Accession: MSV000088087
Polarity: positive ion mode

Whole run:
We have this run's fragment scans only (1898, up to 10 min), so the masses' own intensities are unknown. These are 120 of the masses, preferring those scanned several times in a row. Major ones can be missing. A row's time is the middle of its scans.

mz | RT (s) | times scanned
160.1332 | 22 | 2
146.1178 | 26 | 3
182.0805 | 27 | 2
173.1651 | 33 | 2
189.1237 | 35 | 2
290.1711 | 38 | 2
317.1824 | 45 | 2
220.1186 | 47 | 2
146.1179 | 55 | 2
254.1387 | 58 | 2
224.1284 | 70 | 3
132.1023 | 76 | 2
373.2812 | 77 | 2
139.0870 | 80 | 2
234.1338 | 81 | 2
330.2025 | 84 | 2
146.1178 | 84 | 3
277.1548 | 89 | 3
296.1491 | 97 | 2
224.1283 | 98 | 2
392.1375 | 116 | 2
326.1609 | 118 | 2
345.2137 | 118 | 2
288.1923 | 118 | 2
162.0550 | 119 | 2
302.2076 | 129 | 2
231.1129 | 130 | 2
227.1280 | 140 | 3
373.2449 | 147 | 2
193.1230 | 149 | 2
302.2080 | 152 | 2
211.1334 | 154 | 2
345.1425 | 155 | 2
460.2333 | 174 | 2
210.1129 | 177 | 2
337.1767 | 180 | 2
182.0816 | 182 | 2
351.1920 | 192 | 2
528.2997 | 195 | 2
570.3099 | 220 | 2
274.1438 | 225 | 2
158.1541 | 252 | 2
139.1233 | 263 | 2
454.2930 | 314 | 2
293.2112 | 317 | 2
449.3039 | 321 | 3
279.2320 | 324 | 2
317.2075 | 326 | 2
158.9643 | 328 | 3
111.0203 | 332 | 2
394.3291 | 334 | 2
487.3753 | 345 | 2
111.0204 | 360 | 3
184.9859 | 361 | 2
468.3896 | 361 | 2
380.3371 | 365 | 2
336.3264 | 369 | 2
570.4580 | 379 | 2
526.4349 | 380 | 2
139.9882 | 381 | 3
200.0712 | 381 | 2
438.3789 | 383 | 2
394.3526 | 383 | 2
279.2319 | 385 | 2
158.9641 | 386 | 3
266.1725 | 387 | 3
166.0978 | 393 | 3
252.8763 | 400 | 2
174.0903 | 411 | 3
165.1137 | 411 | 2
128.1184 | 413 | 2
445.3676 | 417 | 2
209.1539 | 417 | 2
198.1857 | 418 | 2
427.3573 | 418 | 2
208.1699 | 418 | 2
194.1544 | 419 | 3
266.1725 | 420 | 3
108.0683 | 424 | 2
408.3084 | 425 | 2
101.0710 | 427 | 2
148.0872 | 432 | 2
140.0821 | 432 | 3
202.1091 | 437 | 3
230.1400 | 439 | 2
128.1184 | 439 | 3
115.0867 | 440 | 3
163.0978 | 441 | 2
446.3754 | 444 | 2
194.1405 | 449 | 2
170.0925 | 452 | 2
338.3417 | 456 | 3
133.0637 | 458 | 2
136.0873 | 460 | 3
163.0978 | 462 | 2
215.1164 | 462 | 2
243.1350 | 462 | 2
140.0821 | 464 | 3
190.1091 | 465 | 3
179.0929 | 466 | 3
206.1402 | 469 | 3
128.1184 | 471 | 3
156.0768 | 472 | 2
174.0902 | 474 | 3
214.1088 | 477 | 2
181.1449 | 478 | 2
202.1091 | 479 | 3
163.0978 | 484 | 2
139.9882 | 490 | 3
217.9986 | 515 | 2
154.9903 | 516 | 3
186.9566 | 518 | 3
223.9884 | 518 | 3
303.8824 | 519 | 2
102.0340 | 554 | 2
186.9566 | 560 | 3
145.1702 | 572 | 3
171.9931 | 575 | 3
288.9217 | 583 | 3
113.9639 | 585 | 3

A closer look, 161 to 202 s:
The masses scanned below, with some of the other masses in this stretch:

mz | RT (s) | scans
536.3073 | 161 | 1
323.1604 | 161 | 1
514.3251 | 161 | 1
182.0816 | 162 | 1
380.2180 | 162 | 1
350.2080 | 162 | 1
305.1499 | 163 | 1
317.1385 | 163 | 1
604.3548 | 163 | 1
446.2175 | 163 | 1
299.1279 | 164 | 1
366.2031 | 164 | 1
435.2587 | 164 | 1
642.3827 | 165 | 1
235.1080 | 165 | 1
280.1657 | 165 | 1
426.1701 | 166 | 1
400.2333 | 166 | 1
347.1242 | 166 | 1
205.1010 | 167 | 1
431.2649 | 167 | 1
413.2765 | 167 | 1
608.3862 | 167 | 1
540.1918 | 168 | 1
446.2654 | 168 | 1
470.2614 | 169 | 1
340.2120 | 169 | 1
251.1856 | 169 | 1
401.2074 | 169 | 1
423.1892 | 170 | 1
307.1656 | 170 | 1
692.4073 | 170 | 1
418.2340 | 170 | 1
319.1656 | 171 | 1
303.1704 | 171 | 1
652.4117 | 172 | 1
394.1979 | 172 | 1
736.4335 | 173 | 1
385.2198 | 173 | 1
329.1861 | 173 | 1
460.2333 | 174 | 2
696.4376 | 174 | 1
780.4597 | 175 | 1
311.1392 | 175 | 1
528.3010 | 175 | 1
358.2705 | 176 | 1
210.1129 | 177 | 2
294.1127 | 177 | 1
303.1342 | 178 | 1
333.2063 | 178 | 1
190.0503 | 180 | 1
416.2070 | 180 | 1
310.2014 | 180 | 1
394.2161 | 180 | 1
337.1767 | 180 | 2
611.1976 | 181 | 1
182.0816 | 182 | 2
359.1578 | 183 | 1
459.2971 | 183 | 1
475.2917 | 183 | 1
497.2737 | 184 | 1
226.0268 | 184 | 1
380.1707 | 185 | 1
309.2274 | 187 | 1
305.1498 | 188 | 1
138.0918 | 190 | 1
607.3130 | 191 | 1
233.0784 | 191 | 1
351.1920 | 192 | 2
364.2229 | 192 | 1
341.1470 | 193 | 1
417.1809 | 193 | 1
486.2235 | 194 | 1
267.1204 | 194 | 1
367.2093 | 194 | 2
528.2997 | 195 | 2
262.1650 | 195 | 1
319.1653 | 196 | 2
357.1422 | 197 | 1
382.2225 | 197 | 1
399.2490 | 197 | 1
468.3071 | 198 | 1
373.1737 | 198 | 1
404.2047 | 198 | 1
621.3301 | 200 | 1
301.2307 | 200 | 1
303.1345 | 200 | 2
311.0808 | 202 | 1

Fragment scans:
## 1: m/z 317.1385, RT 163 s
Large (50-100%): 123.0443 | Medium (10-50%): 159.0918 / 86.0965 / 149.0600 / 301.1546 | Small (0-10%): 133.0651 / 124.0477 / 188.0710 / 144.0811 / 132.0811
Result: Low-mass fragments fit 159.0918 C10H11N2+, 144.0811 C10H10N+, 132.0811 C9H10N+, 123.0443 C7H7O2+, 86.0965 C5H12N+. Possible markers: 159.0918 (tryptophan immonium), 86.0965 (leucine or isoleucine immonium). No formula scored well. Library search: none.

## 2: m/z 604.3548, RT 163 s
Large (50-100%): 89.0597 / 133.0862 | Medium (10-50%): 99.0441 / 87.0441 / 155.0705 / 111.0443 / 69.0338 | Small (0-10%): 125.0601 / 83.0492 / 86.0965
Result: Fragments: 133.0862 C6H13O3+, 99.0441 C5H7O2+, 89.0597 C4H9O2+. Ion C26H54NO14+, likely [M+NH4]+ of C26H50O14; structure open.
Possible structures for C26H50O14 [M+NH4]+ (probability):
  OCCOCCOCCOCCOCCOC1COC2C(OCCOCCOCCOCCOCCO)COC12 (in silico) (0.11)
  OCCOCCOCCOCCOCCOCCOC1COC2C(OCCOCCOCCOCCO)COC12 (in silico) (0.04)
  none of these (0.85)

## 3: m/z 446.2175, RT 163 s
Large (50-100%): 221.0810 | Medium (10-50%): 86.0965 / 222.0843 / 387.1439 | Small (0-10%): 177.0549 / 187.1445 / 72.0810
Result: Mass differences fit C3H9N to 387.1439. Tentative composition C24H32NO7+.

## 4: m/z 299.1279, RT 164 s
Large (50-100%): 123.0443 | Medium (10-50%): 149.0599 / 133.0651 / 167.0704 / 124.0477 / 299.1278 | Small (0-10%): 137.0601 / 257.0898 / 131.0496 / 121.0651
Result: Composition C18H19O4+; not identified further.
Possible structures (probability):
  2',4'-Dihydroxy-3,7':4,8'-diepoxylign-7-ene, CC=Cc1ccc2c(c1)OC(c1ccc(O)cc1O)C(C)O2 as [M+H]+ (0.33)
  OCC(Cc1ccc(O)c(O)c1)C(CO)Cc1ccc(O)c(O)c1 as [M+H-2H2O]+ (0.07)
  none of these (0.60)

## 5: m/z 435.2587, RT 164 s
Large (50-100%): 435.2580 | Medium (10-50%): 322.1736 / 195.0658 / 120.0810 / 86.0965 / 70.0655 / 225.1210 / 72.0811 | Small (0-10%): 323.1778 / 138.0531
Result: Tentative composition C20H36N4NaO5+. This ion alone may not settle the call.

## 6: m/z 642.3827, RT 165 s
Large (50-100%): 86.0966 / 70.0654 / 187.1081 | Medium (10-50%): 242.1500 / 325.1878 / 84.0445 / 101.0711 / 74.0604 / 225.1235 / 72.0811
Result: Ion C29H52N7O9+, likely [M+H]+ of C29H51N7O9; structure open. Likely class: Carboxylic acids and derivatives.

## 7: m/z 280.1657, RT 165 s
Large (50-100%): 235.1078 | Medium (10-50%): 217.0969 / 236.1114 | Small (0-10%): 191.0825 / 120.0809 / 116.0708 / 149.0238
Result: Mass differences fit C2H7N to 235.1078. Assigned product ions: 235.1078 C12H15N2O3+, 217.0969 C12H13N2O2+, 191.0825 C10H11N2O2+, 149.0238 C8H5O3+, 120.0809 C8H10N+, 116.0708 C5H10NO2+. Tentative composition C14H22N3O3+.

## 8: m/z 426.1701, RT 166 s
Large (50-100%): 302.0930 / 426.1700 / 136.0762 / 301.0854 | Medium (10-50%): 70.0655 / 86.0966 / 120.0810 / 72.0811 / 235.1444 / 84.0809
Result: Low-mass fragments fit 136.0762 C8H10NO+, 120.0810 C8H10N+, 86.0966 C5H12N+, 72.0811 C4H10N+, 70.0655 C4H8N+. Possible markers: 136.0762 (tyrosine immonium), 120.0810 (phenylalanine immonium), 86.0966 (leucine or isoleucine immonium). No formula scored well. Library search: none.

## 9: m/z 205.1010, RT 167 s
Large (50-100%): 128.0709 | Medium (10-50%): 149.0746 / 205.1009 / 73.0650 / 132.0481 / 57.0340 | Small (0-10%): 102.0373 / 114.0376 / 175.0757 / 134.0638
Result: Ion C8H17N2O2S+, likely [M+H]+ of C8H16N2O2S; structure open.
Possible structures for C8H16N2O2S [M+H]+ (probability):
  CCC(=O)NCCC(=O)NCCS (in silico) (0.10)
  none of these (0.90)

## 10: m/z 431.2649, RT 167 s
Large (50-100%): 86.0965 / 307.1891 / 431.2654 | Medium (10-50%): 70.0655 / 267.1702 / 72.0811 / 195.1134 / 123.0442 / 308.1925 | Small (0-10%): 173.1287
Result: Tentative composition C23H35N4O4+. This ion alone may not settle the call.

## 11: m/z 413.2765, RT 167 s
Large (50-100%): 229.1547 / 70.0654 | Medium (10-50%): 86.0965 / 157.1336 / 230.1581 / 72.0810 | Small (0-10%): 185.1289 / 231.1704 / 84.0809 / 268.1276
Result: Peaks explained: 229.1547 C11H21N2O3+, 157.1336 C8H17N2O+, 86.0965 C5H12N+, 70.0654 C4H8N+. Ion C20H37N4O5+, likely [M+H]+ of C20H36N4O5; structure open. Likely class: Polypeptides.

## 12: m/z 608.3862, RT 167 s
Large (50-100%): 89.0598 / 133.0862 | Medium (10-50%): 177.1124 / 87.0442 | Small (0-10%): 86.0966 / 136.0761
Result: Fragments: 177.1124 C8H17O4+, 133.0862 C6H13O3+, 89.0598 C4H9O2+, 87.0442 C4H7O2+. Composition C26H58NO14+; not identified further.

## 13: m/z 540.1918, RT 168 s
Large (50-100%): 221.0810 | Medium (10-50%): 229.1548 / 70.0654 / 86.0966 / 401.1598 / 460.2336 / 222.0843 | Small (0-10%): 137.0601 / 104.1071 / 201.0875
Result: Low-mass fragments fit 137.0601 C8H9O2+, 104.1071 C5H14NO+, 86.0966 C5H12N+, 70.0654 C4H8N+. Possible markers: 86.0966 (leucine or isoleucine immonium), 70.0654 (proline immonium). No formula scored well. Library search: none.

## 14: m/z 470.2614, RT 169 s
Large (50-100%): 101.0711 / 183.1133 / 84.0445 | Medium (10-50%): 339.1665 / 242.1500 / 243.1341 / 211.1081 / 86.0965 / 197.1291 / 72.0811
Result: Fragments: 183.1133 C9H15N2O2+, 101.0711 C4H9N2O+. Ion C21H36N5O7+, likely [M+H]+ of C21H35N5O7; structure open. Likely class: Polypeptides.

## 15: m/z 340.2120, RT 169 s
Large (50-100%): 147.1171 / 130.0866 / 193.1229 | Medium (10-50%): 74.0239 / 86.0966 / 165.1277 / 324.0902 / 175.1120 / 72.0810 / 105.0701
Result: Assigned ions: 193.1229 C12H17O2+, 165.1277 C11H17O+, 147.1171 C11H15+, 130.0866 C6H12NO2+, 86.0966 C5H12N+, 74.0239 C2H4NO2+. Composition C18H30NO5+; not identified further.

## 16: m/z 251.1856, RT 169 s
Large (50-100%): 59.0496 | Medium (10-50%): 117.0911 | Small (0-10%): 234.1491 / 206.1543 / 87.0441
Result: Fragment formulas: 117.0911 C6H13O2+, 59.0496 C3H7O+. Ion C12H27O5+, likely [M+H]+ of C12H26O5; structure open.
Possible structures for C12H26O5 [M+H]+ (probability):
  Tetrapropylene glycol, CC(O)COC(C)COC(C)COC(C)CO (0.48)
  CC(O)COCC(C)OC(C)COCC(C)O (0.05)
  1-[2-[2-(2-hydroxypropoxy)propoxy]propoxy]propan-2-ol, CC(O)COCC(C)OCC(C)OCC(C)O (0.04)
  CC(O)COC(C)COCC(C)OCC(C)O (0.04)
  none of these (0.39)

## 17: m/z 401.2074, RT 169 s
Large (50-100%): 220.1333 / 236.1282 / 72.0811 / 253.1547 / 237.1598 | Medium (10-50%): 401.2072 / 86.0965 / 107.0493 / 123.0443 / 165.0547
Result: Peaks explained: 253.1547 C13H21N2O3+, 236.1282 C13H18NO3+, 220.1333 C13H18NO2+, 72.0811 C4H10N+. Ion C22H29N2O5+, likely [M+H]+ of C22H28N2O5; structure open.
Possible structures for C22H28N2O5 [M+H]+ (probability):
  O=C(CCc1ccc(O)cc1)NCCCCNC(=O)CCc1ccc(O)c(O)c1 (in silico) (0.21)
  none of these (0.79)

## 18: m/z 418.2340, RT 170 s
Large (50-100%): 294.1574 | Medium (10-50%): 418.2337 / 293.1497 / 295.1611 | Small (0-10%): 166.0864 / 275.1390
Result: Composition C22H32N3O5+; not identified further. This ion alone may not settle the call.

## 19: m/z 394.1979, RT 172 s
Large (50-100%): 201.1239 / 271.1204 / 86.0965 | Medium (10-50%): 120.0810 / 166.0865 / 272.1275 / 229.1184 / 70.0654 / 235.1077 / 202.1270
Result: Ion C19H28N3O6+, likely [M+H]+ of C19H27N3O6; structure open.
Possible structures for C19H27N3O6 [M+H]+ (probability):
  Asp-Ile-Phe, CCC(C)C(NC(=O)C(N)CC(=O)O)C(=O)NC(Cc1ccccc1)C(=O)O (0.52)
  Asp-Leu-Phe, CC(C)CC(NC(=O)C(N)CC(=O)O)C(=O)NC(Cc1ccccc1)C(=O)O (0.07)
  none of these (0.41)

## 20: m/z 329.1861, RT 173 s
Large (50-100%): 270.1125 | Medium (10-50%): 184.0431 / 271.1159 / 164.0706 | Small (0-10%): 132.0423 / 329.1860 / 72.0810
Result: Mass differences fit C3H9N to 270.1125. Peaks explained: 270.1125 C16H16NO3+, 164.0706 C9H10NO2+. Ion C19H25N2O3+, likely [M]+ of C19H25N2O3; structure open.
Possible structures for C19H25N2O3 [M]+ (probability):
  C[N+](C)(C)CCOC(=O)c1ccc(NCc2ccccc2O)cc1 (in silico) (0.21)
  none of these (0.79)

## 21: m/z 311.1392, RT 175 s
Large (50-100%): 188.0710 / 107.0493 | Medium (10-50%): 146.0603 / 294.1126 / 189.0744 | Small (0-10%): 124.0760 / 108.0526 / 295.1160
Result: C18H18N2O3, [M+H]+: O=C(O)C(Cc1c[nH]c2ccccc12)NCc1ccccc1O or an isomer (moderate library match).

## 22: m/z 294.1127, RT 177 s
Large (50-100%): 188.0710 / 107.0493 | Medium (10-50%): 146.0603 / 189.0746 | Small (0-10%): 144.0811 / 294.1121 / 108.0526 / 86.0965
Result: Comes out with scan 21, and the two masses fit one molecule, C18H18N2O3, as [M+H]+ there and [M+H-NH3]+ here. So this ion is probably C18H16NO3+.

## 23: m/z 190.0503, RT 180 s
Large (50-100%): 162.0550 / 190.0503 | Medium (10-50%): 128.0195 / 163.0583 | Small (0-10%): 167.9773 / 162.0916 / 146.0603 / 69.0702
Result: Composition C10H8NO3+; not identified further. Possibly formed in the source.

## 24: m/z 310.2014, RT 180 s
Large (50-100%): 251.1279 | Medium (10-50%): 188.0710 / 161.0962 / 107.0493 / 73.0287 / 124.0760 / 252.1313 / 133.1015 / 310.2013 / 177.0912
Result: Mass differences fit C3H9N to 251.1279. Ion C17H28NO4+, likely [M]+ of C17H28NO4; structure open.

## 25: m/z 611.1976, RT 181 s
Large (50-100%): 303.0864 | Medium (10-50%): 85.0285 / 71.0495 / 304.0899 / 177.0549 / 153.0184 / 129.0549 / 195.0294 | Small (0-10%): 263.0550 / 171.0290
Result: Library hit: Hesperidin; C28H34O15; [M+H]+; O=C1CC(c2ccc(OC)c(O)c2)Oc2cc(OC3OC(COC4OC(C)C(O)C(O)C4O)C(O)C(O)C3O)cc(O)c21. Could also be Neohesperidin (COc1ccc(C2CC(=O)c3c(O)cc(OC4OC(CO)C(O)C(O)C4OC4OC(C)C(O)C(O)C4O)cc3O2)cc1O).

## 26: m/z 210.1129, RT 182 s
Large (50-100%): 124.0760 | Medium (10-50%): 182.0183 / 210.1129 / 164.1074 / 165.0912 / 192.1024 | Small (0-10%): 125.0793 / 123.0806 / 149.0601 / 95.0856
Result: Mass differences fit H2O to 192.1024, CH3NO to 165.0912, CH2O2 to 164.1074. Ion C11H16NO3+, likely [M+H]+ of C11H15NO3; structure open.

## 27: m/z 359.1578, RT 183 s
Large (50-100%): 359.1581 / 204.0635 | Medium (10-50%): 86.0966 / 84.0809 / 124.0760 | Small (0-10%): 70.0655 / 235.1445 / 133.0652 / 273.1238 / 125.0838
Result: Tentative composition C17H24N2NaO5+. This scan alone may not settle the call.

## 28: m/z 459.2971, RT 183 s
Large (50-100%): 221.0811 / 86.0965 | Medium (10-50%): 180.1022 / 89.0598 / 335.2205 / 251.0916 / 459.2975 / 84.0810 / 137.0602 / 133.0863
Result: Low-mass fragments fit 137.0602 C8H9O2+, 133.0863 C6H13O3+, 89.0598 C4H9O2+, 86.0965 C5H12N+, 84.0810 C5H10N+. Possible markers: 133.0863 (polyethylene glycol unit), 89.0598 (polyethylene glycol unit), 86.0965 (leucine or isoleucine immonium). No formula scored well. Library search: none.

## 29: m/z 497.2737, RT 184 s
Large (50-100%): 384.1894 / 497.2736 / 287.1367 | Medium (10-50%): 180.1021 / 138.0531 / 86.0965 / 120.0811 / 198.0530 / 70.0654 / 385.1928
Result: Ion C25H38N4NaO5+, likely [M+Na]+ of C25H38N4O5; structure open. Likely class: Polypeptides.
Possible structures for C25H38N4O5 [M+Na]+ (probability):
  CCC(C)C(NC(=O)C1CCCN1C(=O)C(Cc1ccccc1)NC(=O)C(N)C(C)C)C(=O)O (in silico) (0.07)
  CC(C)CC(NC(=O)C1CCCN1C(=O)C(Cc1ccccc1)NC(=O)C(N)C(C)C)C(=O)O (in silico) (0.06)
  none of these (0.87)

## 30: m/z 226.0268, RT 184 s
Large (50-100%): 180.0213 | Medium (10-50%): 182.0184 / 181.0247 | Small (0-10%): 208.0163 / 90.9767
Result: Ion C10H9ClNO3+, likely [M+H]+ of C10H8ClNO3; structure open. Likely class: Indoles and derivatives.

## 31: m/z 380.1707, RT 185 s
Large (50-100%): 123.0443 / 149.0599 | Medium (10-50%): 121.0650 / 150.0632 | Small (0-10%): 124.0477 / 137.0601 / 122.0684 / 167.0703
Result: Peaks explained: 149.0599 C9H9O2+, 137.0601 C8H9O2+, 123.0443 C7H7O2+, 121.0650 C8H9O+. Ion C19H26NO7+, likely [M+NH4]+ of C19H22O7; structure open.

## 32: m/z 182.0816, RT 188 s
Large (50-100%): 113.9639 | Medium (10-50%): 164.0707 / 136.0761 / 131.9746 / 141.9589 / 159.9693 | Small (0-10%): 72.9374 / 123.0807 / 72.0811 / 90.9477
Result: Mass differences fit H2O to 164.0707, CH2O2 to 136.0761. Tentative composition C9H12NO3+. Some main peaks are unassigned, so the spectrum may be mixed.

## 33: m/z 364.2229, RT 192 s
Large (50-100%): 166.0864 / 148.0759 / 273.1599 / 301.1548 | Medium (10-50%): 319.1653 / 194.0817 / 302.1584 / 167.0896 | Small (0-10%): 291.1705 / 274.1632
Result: Mass differences fit C2H7N to 319.1653, C3H9NO2 to 273.1599. Low-mass fragments fit 166.0864 C9H12NO2+. Candidate ion formulas, none certain: C19H30N3O4+ 0.61. If right, neutral C19H29N3O4, [M+H]+. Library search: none.

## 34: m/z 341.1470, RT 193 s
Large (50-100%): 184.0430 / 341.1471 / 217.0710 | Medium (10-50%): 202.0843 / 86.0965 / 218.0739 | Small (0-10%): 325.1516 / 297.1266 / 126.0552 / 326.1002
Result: Tentative composition C17H22N2NaO4+. This scan alone may not settle the call.

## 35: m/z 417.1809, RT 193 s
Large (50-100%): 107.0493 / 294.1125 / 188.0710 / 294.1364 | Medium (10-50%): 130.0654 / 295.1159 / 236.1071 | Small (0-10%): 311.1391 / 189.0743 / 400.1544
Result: Fragments: 311.1391 C18H19N2O3+, 294.1125 C18H16NO3+, 236.1071 C16H14NO+, 188.0710 C11H10NO2+, 130.0654 C9H8N+, 107.0493 C7H7O+. Ion C25H25N2O4+, likely [M+H]+ of C25H24N2O4; structure open.

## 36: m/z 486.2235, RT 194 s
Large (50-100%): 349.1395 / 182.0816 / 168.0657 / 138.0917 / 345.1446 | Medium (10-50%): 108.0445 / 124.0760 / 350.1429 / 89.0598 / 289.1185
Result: Low-mass fragments fit 168.0657 C8H10NO3+, 138.0917 C8H12NO+, 124.0760 C7H10NO+, 108.0445 C6H6NO+, 89.0598 C4H9O2+. Candidate ion formulas, none certain: C25H32N3O7+ 0.49. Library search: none.

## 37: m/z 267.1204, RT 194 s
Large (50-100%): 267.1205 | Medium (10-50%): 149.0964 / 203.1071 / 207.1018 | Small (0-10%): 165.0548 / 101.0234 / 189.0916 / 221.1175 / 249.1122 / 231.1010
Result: Ion C12H20NaO5+, likely [M+Na]+ of C12H20O5; structure open. This ion alone may not settle the call.

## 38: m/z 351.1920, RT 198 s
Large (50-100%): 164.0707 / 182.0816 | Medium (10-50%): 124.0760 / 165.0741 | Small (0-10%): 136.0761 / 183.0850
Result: Low-mass fragments fit 136.0761 C8H10NO+, 124.0760 C7H10NO+. Candidate ion formulas, none certain: C18H27N2O5+ 0.45. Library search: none.

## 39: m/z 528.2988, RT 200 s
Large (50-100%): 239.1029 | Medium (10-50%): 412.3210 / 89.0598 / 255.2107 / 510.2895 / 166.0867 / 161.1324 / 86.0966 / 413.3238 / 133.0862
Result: Mass differences fit H2O to 510.2895. Fragment formulas: 510.2895 C27H44NO6S+, 255.2107 C19H27+. Ion C27H46NO7S+, likely [M+H]+ of C27H45NO7S; structure open.

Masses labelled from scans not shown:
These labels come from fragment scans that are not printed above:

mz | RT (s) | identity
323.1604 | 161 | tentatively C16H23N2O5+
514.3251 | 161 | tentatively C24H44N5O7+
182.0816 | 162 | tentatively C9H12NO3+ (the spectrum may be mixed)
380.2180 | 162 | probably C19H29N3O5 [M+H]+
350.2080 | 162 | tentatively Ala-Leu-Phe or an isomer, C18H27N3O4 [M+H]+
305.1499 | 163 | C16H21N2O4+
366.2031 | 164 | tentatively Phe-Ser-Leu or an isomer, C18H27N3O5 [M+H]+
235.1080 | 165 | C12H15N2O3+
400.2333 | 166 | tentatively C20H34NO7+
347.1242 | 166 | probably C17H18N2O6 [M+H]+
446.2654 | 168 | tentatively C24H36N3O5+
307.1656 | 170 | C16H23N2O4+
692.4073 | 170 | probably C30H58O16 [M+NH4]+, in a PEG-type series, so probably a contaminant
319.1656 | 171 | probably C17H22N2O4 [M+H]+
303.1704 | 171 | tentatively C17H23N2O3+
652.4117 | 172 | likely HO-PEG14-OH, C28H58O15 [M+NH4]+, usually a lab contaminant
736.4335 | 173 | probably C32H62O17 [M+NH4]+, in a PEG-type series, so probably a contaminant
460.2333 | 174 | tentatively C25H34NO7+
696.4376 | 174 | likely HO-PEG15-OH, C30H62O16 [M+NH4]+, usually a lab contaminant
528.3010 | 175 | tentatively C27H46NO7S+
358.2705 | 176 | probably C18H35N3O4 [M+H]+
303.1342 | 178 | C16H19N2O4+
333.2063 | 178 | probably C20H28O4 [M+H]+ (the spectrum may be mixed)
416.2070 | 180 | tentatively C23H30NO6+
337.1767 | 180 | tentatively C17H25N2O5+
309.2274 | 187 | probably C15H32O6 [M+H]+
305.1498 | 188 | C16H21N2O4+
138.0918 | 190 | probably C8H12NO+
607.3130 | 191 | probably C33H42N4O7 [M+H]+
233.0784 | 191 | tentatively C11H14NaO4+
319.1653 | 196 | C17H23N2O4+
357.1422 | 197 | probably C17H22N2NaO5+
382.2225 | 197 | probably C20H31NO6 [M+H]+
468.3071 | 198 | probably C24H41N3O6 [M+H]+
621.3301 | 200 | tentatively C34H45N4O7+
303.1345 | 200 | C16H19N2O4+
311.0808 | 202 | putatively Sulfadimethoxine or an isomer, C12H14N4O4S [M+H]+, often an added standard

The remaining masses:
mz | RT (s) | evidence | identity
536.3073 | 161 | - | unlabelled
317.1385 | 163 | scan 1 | unlabelled
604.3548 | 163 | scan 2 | probably C26H50O14 [M+NH4]+, in a PEG-type series, so probably a contaminant
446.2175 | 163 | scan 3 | tentatively C24H32NO7+
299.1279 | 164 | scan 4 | C18H19O4+
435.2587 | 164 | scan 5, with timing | probably [M+Na]+ of the molecule that gives 413.2765 (C20H36N4O5)
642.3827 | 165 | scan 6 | probably C29H51N7O9 [M+H]+
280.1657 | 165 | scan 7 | tentatively C14H22N3O3+
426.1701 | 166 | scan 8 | unlabelled
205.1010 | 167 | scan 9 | probably C8H16N2O2S [M+H]+
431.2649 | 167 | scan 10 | tentatively C23H35N4O4+
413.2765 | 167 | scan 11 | probably C20H36N4O5 [M+H]+
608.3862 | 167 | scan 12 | C26H58NO14+
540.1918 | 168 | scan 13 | unlabelled
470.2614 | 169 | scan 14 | probably C21H35N5O7 [M+H]+
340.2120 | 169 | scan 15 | C18H30NO5+
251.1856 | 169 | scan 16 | probably C12H26O5 [M+H]+
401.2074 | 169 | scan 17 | probably C22H28N2O5 [M+H]+
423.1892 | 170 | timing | probably [M+Na]+ of the molecule that gives 401.2074 (C22H28N2O5)
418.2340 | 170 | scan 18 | probably C22H32N3O5+
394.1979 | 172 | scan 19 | probably C19H27N3O6 [M+H]+
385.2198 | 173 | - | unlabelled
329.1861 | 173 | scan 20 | probably C19H25N2O3 [M]+
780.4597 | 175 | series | likely a PEG-type polymer or detergent, one of a series with steps of C2H4O
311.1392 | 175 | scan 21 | tentatively O=C(O)C(Cc1c[nH]c2ccccc12)NCc1ccccc1O or an isomer, C18H18N2O3 [M+H]+
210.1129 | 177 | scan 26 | probably C11H15NO3 [M+H]+
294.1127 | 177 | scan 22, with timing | probably [M+H-NH3]+ of the molecule that gives 311.1392 (tentatively O=C(O)C(Cc1c[nH]c2ccccc12)NCc1ccccc1O or an isomer)
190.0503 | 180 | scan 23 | probably C10H8NO3+
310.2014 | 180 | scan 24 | probably C17H28NO4 [M]+
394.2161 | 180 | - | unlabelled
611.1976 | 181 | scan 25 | putatively Hesperidin or an isomer, C28H34O15 [M+H]+
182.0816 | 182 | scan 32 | tentatively C9H12NO3+ (the spectrum may be mixed)
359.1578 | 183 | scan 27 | tentatively C17H24N2NaO5+
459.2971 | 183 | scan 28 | unlabelled
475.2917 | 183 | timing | probably [M+H]+ of the molecule that gives 497.2737 (C25H38N4O5)
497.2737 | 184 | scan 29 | probably C25H38N4O5 [M+Na]+
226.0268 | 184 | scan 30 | probably C10H8ClNO3 [M+H]+
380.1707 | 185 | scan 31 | probably C19H22O7 [M+NH4]+
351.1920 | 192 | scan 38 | unlabelled
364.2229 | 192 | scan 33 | unlabelled
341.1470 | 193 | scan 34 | tentatively C17H22N2NaO4+
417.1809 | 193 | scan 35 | probably C25H24N2O4 [M+H]+
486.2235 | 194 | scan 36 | unlabelled
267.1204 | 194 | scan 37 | probably C12H20O5 [M+Na]+
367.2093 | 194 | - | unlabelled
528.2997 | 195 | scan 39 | probably C27H45NO7S [M+H]+
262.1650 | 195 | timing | probably [M+NH4]+ of the molecule that gives 267.1204 (C12H20O5)
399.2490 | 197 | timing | probably [M+NH4]+ of the molecule that gives 382.2225 (C20H31NO6)
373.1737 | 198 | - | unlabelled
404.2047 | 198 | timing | probably [M+Na]+ of the molecule that gives 382.2225 (C20H31NO6)
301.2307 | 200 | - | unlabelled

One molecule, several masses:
- At 167 s, 2 masses probably come from one molecule, C20H36N4O5: 413.2765 [M+H]+ and 435.2587 [M+Na]+.
- At 169 s, 2 masses probably come from one molecule, C22H28N2O5: 401.2074 [M+H]+ and 423.1892 [M+Na]+.
- At 175 s, 2 masses probably come from one molecule, tentatively O=C(O)C(Cc1c[nH]c2ccccc12)NCc1ccccc1O or an isomer (C18H18N2O3): 311.1392 [M+H]+ and 294.1127 [M+H-NH3]+.
- At 184 s, 2 masses probably come from one molecule, C25H38N4O5: 497.2737 [M+Na]+ and 475.2917 [M+H]+.
- At 194 s, 2 masses probably come from one molecule, C12H20O5: 267.1204 [M+Na]+ and 262.1650 [M+NH4]+.
- At 197 s, 3 masses probably come from one molecule, C20H31NO6: 382.2225 [M+H]+, 404.2047 [M+Na]+ and 399.2490 [M+NH4]+.